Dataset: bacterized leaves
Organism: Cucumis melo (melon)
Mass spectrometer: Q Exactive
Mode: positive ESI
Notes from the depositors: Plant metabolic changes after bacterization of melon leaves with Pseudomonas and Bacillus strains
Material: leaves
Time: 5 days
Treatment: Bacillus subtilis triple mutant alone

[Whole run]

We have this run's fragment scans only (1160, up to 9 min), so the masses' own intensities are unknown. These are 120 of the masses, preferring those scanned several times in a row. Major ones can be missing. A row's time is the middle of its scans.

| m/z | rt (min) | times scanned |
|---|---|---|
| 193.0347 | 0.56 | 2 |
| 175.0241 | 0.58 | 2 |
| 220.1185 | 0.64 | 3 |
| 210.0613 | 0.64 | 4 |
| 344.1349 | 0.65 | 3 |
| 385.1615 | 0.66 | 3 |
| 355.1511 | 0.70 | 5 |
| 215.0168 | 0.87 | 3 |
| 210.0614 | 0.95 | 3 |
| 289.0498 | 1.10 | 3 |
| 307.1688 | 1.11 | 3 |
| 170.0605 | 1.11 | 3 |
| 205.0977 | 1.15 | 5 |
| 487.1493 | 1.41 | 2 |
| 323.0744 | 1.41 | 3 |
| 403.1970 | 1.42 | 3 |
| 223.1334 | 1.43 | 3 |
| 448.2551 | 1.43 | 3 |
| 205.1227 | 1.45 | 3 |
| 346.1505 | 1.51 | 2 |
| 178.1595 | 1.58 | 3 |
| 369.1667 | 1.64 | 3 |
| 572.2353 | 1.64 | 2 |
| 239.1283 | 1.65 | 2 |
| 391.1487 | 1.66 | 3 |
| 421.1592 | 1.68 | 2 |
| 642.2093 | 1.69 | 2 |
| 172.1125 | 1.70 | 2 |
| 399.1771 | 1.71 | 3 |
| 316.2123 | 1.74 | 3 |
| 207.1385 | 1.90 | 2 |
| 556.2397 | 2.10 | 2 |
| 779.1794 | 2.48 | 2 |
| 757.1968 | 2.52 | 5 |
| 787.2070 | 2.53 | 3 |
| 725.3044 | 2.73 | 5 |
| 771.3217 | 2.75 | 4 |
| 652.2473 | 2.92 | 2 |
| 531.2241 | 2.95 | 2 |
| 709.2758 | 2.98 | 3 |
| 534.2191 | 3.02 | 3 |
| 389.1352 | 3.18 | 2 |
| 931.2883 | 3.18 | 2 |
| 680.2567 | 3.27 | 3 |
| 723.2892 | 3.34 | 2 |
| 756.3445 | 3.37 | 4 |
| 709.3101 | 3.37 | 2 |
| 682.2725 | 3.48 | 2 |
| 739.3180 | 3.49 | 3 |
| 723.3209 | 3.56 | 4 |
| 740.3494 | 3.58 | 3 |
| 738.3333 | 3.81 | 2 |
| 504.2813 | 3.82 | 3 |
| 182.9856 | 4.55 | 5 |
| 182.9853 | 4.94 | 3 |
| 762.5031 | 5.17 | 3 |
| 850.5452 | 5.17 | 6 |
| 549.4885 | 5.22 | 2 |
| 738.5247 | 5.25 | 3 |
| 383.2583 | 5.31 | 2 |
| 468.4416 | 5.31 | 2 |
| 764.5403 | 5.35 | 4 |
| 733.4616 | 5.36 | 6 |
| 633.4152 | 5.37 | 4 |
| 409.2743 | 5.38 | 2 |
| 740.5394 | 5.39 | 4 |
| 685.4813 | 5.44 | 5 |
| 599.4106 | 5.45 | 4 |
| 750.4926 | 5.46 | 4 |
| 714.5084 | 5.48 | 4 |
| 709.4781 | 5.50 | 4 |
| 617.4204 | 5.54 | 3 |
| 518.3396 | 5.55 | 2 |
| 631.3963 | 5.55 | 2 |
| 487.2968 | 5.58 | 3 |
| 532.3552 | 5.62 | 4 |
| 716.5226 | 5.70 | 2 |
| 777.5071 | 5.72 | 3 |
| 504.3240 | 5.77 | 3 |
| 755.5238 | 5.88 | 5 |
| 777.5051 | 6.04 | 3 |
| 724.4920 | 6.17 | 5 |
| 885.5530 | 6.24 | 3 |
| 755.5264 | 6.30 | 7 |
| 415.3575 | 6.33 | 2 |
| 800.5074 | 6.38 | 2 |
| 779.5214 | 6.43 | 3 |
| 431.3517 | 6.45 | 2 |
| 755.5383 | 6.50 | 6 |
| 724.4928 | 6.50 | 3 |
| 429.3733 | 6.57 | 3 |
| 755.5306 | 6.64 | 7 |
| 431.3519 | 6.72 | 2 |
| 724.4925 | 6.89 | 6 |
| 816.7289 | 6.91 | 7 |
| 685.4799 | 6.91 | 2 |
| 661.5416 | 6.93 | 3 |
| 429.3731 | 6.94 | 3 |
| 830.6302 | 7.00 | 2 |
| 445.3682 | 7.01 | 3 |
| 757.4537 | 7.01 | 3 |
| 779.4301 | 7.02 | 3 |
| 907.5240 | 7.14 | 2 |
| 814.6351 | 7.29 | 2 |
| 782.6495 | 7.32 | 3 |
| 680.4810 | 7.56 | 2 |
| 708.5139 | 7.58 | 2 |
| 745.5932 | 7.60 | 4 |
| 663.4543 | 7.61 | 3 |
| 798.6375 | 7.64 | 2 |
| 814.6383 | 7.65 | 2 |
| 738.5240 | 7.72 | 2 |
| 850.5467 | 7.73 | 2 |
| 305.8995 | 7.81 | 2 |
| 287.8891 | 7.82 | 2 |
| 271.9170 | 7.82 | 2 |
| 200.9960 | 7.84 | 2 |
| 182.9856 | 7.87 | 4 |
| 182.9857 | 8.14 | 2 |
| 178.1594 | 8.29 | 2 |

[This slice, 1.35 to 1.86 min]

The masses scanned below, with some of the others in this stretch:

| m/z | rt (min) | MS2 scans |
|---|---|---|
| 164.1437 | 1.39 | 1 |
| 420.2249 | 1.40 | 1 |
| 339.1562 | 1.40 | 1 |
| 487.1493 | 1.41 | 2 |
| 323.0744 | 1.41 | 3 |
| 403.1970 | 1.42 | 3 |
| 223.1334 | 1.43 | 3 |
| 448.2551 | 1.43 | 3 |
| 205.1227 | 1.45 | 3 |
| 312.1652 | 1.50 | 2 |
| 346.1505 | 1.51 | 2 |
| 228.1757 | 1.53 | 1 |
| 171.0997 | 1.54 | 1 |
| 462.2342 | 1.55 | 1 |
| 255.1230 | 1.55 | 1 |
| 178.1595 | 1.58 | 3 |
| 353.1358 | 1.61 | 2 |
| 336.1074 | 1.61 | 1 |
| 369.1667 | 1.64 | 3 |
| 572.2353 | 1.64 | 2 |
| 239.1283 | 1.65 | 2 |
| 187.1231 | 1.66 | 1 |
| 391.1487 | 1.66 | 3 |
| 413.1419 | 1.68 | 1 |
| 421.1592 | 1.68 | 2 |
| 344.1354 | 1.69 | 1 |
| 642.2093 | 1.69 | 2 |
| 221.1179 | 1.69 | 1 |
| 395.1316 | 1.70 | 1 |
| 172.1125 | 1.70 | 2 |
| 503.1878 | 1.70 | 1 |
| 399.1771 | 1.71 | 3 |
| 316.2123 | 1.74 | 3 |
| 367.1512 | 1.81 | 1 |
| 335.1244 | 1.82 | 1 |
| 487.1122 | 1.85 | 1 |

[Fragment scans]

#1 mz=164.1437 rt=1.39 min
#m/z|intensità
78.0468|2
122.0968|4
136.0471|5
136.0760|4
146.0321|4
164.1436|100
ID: C11H18N+; most likely C11H17N as [M+H]+. No structure assigned.

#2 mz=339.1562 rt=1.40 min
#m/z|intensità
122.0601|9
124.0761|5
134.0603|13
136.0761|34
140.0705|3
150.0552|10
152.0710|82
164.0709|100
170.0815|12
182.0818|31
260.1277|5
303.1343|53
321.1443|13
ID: Ion formula C16H23N2O6+; adduct and structure open.
Assigned peaks: 122.0601 C7H8NO+; 124.0761 C7H10NO+; 134.0603 C8H8NO+; 136.0761 C8H10NO+; 150.0552 C8H8NO2+; 152.0710 C8H10NO2+; 164.0709 C9H10NO2+; 170.0815 C8H12NO3+; 182.0818 C9H12NO3+; 260.1277 C15H18NO3+ (loss of CH5NO3); 303.1343 C16H19N2O4+ (loss of 2 H2O); 321.1443 C16H21N2O5+ (loss of H2O)

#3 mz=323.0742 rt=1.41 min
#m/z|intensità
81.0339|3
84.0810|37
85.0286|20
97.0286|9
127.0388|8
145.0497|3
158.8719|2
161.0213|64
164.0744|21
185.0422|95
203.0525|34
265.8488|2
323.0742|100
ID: Losses from the precursor: C6H10O5 to 161.0213. Small ions: 97.0286 C5H5O2+, 85.0286 C4H5O2+, 84.0810 C5H10N+. No formula scored well. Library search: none.

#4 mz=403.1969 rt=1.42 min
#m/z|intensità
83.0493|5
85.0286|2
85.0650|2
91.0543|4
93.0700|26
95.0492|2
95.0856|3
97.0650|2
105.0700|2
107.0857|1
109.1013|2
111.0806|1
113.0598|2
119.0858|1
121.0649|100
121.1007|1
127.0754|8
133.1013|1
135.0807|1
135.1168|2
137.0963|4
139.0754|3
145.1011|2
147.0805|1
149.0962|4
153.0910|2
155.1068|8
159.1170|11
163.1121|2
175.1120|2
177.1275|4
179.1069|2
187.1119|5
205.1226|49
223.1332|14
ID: C19H31O9+; most likely C19H30O9 as [M+H]+. No structure assigned.
Assigned peaks: 83.0493 C5H7O+; 93.0700 C7H9+; 121.0649 C8H9O+; 127.0754 C7H11O2+; 149.0962 C10H13O+; 155.1068 C9H15O2+; 159.1170 C12H15+; 177.1275 C12H17O+; 187.1119 C13H15O+; 205.1226 C13H17O2+; 223.1332 C13H19O3+

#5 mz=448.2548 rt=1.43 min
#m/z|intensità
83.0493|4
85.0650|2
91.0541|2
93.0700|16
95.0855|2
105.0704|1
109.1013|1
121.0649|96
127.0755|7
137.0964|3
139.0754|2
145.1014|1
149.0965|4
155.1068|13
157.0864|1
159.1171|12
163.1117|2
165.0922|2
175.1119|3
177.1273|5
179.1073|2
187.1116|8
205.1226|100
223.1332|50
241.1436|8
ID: Best ion formula, uncertain: C21H38NO9+.
Assigned peaks: 93.0700 C7H9+; 121.0649 C8H9O+; 127.0755 C7H11O2+; 155.1068 C9H15O2+; 159.1171 C12H15+; 177.1273 C12H17O+; 187.1116 C13H15O+; 205.1226 C13H17O2+; 223.1332 C13H19O3+; 241.1436 C13H21O4+

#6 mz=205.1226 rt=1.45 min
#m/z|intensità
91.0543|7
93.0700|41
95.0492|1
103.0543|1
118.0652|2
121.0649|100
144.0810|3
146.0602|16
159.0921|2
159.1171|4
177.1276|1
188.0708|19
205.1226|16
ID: Ion formula C13H17O2+; adduct and structure open. This scan alone may not settle the call.
Assigned peaks: 91.0543 C7H7+; 93.0700 C7H9+; 121.0649 C8H9O+ (loss of C5H8O); 159.1171 C12H15+ (loss of CH2O2); 205.1226 C13H17O2+ (precursor)

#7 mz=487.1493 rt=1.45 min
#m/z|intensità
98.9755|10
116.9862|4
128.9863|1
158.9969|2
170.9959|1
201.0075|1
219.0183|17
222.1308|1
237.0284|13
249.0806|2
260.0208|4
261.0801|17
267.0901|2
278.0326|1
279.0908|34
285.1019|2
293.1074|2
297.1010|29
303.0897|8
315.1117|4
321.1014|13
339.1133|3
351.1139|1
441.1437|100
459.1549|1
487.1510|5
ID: Losses from the precursor: CH2O2 to 441.1437. Candidate ion formulas, none certain: C19H27N4O9S+, score 0.10. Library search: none.

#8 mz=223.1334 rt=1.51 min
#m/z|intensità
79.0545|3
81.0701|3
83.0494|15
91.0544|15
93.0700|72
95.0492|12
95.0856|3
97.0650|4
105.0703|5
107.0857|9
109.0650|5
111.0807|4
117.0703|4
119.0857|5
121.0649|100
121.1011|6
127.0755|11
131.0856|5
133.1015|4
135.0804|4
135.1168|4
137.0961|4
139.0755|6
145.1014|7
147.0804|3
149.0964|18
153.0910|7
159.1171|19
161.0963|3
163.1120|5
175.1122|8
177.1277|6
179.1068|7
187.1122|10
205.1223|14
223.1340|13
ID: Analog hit: a known compound | CC(=O)CCCCC(=O)CCCCC(=O)O | [M+H-H2O]+ | delta +12.0000 | +C. Ion formula C13H19O3+. Treat the relationship as a lead only.
Assigned peaks: 79.0545 C6H7+; 81.0701 C6H9+; 83.0494 C5H7O+; 91.0544 C7H7+; 93.0700 C7H9+; 95.0492 C6H7O+; 95.0856 C7H11+; 97.0650 C6H9O+; 105.0703 C8H9+; 107.0857 C8H11+; 109.0650 C7H9O+; 111.0807 C7H11O+; 117.0703 C9H9+; 119.0857 C9H11+; 121.0649 C8H9O+; 121.1011 C9H13+; 127.0755 C7H11O2+ (loss of C6H8O); 131.0856 C10H11+ (loss of C3H8O3); 133.1015 C10H13+ (loss of C3H6O3); 135.0804 C9H11O+ (loss of C4H8O2); 139.0755 C8H11O2+ (loss of C5H8O); 145.1014 C11H13+ (loss of C2H6O3); 147.0804 C10H11O+ (loss of C3H8O2); 153.0910 C9H13O2+ (loss of C4H6O); 159.1171 C12H15+ (loss of CH2O2 + H2O); 163.1120 C11H15O+ (loss of C2H4O2); 175.1122 C12H15O+ (loss of CH4O2); 177.1277 C12H17O+ (loss of CH2O2); 187.1122 C13H15O+ (loss of 2 H2O); 205.1223 C13H17O2+ (loss of H2O); 223.1340 C13H19O3+ (precursor)

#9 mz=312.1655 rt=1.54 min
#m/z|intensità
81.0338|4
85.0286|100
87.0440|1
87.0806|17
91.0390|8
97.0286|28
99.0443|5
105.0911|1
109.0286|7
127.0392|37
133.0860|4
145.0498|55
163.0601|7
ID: C12H26NO8+; most likely C12H22O8 as [M+NH4]+. No structure assigned.
Assigned peaks: 81.0338 C5H5O+; 85.0286 C4H5O2+; 87.0806 C5H11O+; 91.0390 C3H7O3+; 97.0286 C5H5O2+; 99.0443 C5H7O2+; 109.0286 C6H5O2+; 127.0392 C6H7O3+; 133.0860 C6H13O3+; 145.0498 C6H9O4+; 163.0601 C6H11O5+

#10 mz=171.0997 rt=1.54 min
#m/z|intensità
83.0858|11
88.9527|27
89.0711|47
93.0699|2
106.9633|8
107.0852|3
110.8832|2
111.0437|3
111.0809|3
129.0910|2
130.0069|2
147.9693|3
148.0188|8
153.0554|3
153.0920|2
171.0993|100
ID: Small ions: 107.0852 C8H11+. No formula scored well. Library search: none.

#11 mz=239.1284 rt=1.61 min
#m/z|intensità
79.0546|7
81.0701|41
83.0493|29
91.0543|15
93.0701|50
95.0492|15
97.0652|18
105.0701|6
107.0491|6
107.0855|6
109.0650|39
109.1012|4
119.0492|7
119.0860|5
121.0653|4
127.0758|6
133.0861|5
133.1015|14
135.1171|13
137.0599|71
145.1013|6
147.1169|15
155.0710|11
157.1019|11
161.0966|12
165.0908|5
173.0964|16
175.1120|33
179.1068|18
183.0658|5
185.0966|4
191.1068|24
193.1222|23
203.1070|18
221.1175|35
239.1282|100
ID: C13H19O4+; most likely C13H18O4 as [M+H]+. No structure assigned.
Assigned peaks: 79.0546 C6H7+; 81.0701 C6H9+; 83.0493 C5H7O+; 91.0543 C7H7+; 93.0701 C7H9+; 95.0492 C6H7O+; 97.0652 C6H9O+; 105.0701 C8H9+; 107.0491 C7H7O+; 107.0855 C8H11+; 109.0650 C7H9O+; 109.1012 C8H13+; 119.0492 C8H7O+; 119.0860 C9H11+; 121.0653 C8H9O+; 127.0758 C7H11O2+; 133.0861 C6H13O3+; 133.1015 C10H13+; 135.1171 C10H15+; 137.0599 C8H9O2+; 145.1013 C11H13+ (loss of C2H6O4); 147.1169 C11H15+ (loss of C2H4O4); 155.0710 C8H11O3+ (loss of C5H8O); 157.1019 C12H13+; 161.0966 C11H13O+ (loss of C2H6O3); 165.0908 C10H13O2+ (loss of C3H6O2); 173.0964 C12H13O+; 175.1120 C12H15O+ (loss of CH2O2 + H2O); 179.1068 C11H15O2+ (loss of C2H4O2); 183.0658 C9H11O4+ (loss of C4H8); 185.0966 C13H13O+ (loss of 3 H2O); 191.1068 C12H15O2+ (loss of CH4O2); 193.1222 C12H17O2+ (loss of CH2O2); 203.1070 C13H15O2+ (loss of 2 H2O); 221.1175 C13H17O3+ (loss of H2O); 239.1282 C13H19O4+ (precursor)

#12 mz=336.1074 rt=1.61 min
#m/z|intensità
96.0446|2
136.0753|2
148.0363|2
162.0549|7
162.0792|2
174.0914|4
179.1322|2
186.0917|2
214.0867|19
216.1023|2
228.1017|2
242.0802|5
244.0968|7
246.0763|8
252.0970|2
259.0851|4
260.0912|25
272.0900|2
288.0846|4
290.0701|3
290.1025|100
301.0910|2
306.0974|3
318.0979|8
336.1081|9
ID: Best ion formula, uncertain: C16H18NO7+.
Assigned peaks: 162.0549 C9H8NO2+; 174.0914 C11H12NO+; 214.0867 C13H12NO2+; 244.0968 C14H14NO3+ (loss of C2H4O4); 246.0763 C13H12NO4+ (loss of C3H6O3); 260.0912 C14H14NO4+ (loss of C2H4O3); 290.1025 C15H16NO5+ (loss of CH2O2); 318.0979 C16H16NO6+ (loss of H2O); 336.1081 C16H18NO7+ (precursor)

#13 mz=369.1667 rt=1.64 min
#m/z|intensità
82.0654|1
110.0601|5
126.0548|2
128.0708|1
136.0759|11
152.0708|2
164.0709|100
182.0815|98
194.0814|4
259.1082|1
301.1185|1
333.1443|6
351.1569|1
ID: Best ion formula, uncertain: C17H25N2O7+. Another ion of the same compound would help confirm this.
Assigned peaks: 110.0601 C6H8NO+; 136.0759 C8H10NO+; 164.0709 C9H10NO2+; 182.0815 C9H12NO3+; 194.0814 C10H12NO3+; 333.1443 C17H21N2O5+ (loss of 2 H2O)

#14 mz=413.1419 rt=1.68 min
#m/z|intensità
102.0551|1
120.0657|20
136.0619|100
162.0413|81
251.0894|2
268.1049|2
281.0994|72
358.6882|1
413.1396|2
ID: [M+H]+, C15H20N6O8, CC(O)C(NC(=O)Nc1ncnc2c1ncn2C1OC(CO)C(O)C1O)C(=O)O, N6-Threonylcarbamoyladenosine [level 2].
Assigned peaks: 102.0551 C4H8NO2+; 120.0657 C4H10NO3+ from *NC(C(=O)O)C(C)O; 136.0619 C5H6N5+ protonated adenine; 162.0413 C6H4N5O+; 281.0994 C10H13N6O4+ from *n1cnc2c(NC(=O)NC(C(=O)O)C(C)O)ncnc21; 413.1396 C15H21N6O8+ (precursor)

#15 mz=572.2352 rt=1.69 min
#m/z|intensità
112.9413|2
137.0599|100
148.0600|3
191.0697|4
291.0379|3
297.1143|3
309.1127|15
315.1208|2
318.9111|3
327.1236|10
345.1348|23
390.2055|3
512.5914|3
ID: C26H38NO13+; most likely C26H34O13 as [M+NH4]+. No structure assigned.
Assigned peaks: 137.0599 C8H9O2+; 191.0697 C11H11O3+; 309.1127 C19H17O4+; 345.1348 C19H21O6+
Candidates for C26H34O13 [M+NH4]+, with the chance of each: 6% COc1cc(C2OCC(O)(Cc3ccc(OC4OC(CO)C(O)C(O)C4O)c(OC)c3)C2(O)CO)ccc1O; 4% COc1cc(CC2(O)COC(c3ccc(OC4OC(CO)C(O)C(O)C4O)c(OC)c3)C2(O)CO)ccc1O; 90% something else

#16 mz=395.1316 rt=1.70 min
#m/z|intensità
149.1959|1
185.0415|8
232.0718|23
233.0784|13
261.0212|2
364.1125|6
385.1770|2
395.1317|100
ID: [M+Na]+ of C17H24O9: Syringin, COc1cc(C=CCO)cc(OC)c1OC1OC(CO)C(O)C(O)C1O, or an isomer much like it.
Assigned peaks: 185.0415 C6H10NaO5+; 232.0718 C11H13NaO4+•; 233.0784 C11H14NaO4+; 261.0212 C7H10NaO9+; 364.1125 C16H21NaO8+•; 395.1317 C17H24NaO9+ (precursor)

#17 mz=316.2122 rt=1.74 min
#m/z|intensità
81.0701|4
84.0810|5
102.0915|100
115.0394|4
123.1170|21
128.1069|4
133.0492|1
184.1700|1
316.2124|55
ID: C16H30NO5+; most likely C16H29NO5 as [M+H]+. No structure assigned.
Assigned peaks: 81.0701 C6H9+; 84.0810 C5H10N+; 102.0915 C5H12NO+; 115.0394 C5H7O3+; 123.1170 C9H15+; 316.2124 C16H30NO5+ (precursor)
Candidates for C16H29NO5 [M+H]+, with the chance of each: 11% COC(=O)CCC(=O)OCCN1C(C)(C)CC(O)CC1(C)C; 3% CC1(C)CC(OC(=O)CCCC(=O)O)CC(C)(C)N1CCO (in silico); 3% COC(=O)CCC(=O)OC1CC(C)(C)N(CCO)C(C)(C)C1 (in silico); 83% something else

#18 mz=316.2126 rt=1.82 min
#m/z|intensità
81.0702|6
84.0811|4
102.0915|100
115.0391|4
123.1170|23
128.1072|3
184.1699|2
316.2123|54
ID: C16H30NO5+; most likely C16H29NO5 as [M+H]+. No structure assigned.
Assigned peaks: 81.0702 C6H9+; 84.0811 C5H10N+; 102.0915 C5H12NO+; 115.0391 C5H7O3+; 123.1170 C9H15+; 316.2123 C16H30NO5+ (precursor)
Candidates for C16H29NO5 [M+H]+, with the chance of each: 11% COC(=O)CCC(=O)OCCN1C(C)(C)CC(O)CC1(C)C; 3% CC1(C)CC(OC(=O)CCCC(=O)O)CC(C)(C)N1CCO (in silico); 3% COC(=O)CCC(=O)OC1CC(C)(C)N(CCO)C(C)(C)C1 (in silico); 83% something else

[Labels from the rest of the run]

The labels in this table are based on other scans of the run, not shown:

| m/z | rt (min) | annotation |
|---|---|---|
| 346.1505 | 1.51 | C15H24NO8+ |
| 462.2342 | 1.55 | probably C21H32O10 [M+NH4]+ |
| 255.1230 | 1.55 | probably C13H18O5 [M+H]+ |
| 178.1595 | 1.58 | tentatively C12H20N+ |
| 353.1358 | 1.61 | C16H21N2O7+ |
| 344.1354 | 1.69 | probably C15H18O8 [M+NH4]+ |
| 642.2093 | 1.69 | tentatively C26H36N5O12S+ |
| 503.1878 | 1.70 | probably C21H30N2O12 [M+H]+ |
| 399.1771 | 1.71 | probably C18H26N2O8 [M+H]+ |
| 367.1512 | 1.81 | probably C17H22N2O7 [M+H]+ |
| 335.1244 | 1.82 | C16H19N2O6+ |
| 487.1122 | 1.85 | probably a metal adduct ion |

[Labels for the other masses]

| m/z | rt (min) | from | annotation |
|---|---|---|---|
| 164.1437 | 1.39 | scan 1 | probably C11H17N [M+H]+ |
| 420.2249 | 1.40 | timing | probably [M+NH4]+ of the molecule that gives 403.1970 (C19H30O9) |
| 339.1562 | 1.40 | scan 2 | C16H23N2O6+ |
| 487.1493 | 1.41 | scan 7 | no label |
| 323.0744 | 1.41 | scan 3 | no label |
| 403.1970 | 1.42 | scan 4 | probably C19H30O9 [M+H]+ |
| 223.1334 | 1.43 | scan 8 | C13H19O3+ |
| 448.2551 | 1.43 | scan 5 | tentatively C21H38NO9+ |
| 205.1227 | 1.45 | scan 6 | probably C13H17O2+ |
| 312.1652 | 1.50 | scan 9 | probably C12H22O8 [M+NH4]+ |
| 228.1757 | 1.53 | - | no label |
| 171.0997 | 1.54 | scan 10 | no label |
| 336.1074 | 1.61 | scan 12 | tentatively C16H18NO7+ |
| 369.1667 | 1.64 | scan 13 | tentatively C17H25N2O7+ |
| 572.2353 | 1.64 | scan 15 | probably C26H34O13 [M+NH4]+ |
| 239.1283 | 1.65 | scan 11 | probably C13H18O4 [M+H]+ |
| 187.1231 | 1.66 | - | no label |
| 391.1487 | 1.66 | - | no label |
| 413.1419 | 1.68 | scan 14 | putatively N6-Threonylcarbamoyladenosine, C15H20N6O8 [M+H]+ |
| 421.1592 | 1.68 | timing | probably [M+Na]+ of the molecule that gives 399.1771 (C18H26N2O8) |
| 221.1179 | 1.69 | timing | probably [M+H-H2O]+ of the molecule that gives 239.1283 (C13H18O4) |
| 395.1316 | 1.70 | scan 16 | Syringin or an isomer, C17H24O9 [M+Na]+ |
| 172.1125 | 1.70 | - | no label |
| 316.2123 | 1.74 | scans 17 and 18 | probably C16H29NO5 [M+H]+ |

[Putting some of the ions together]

- At 1.42 min, 2 masses probably come from one molecule, C19H30O9: 403.1970 [M+H]+ and 420.2249 [M+NH4]+.
- At 1.65 min, 2 masses probably come from one molecule, C13H18O4: 239.1283 [M+H]+ and 221.1179 [M+H-H2O]+.
- At 1.71 min, 2 masses probably come from one molecule, C18H26N2O8: 399.1771 [M+H]+ and 421.1592 [M+Na]+.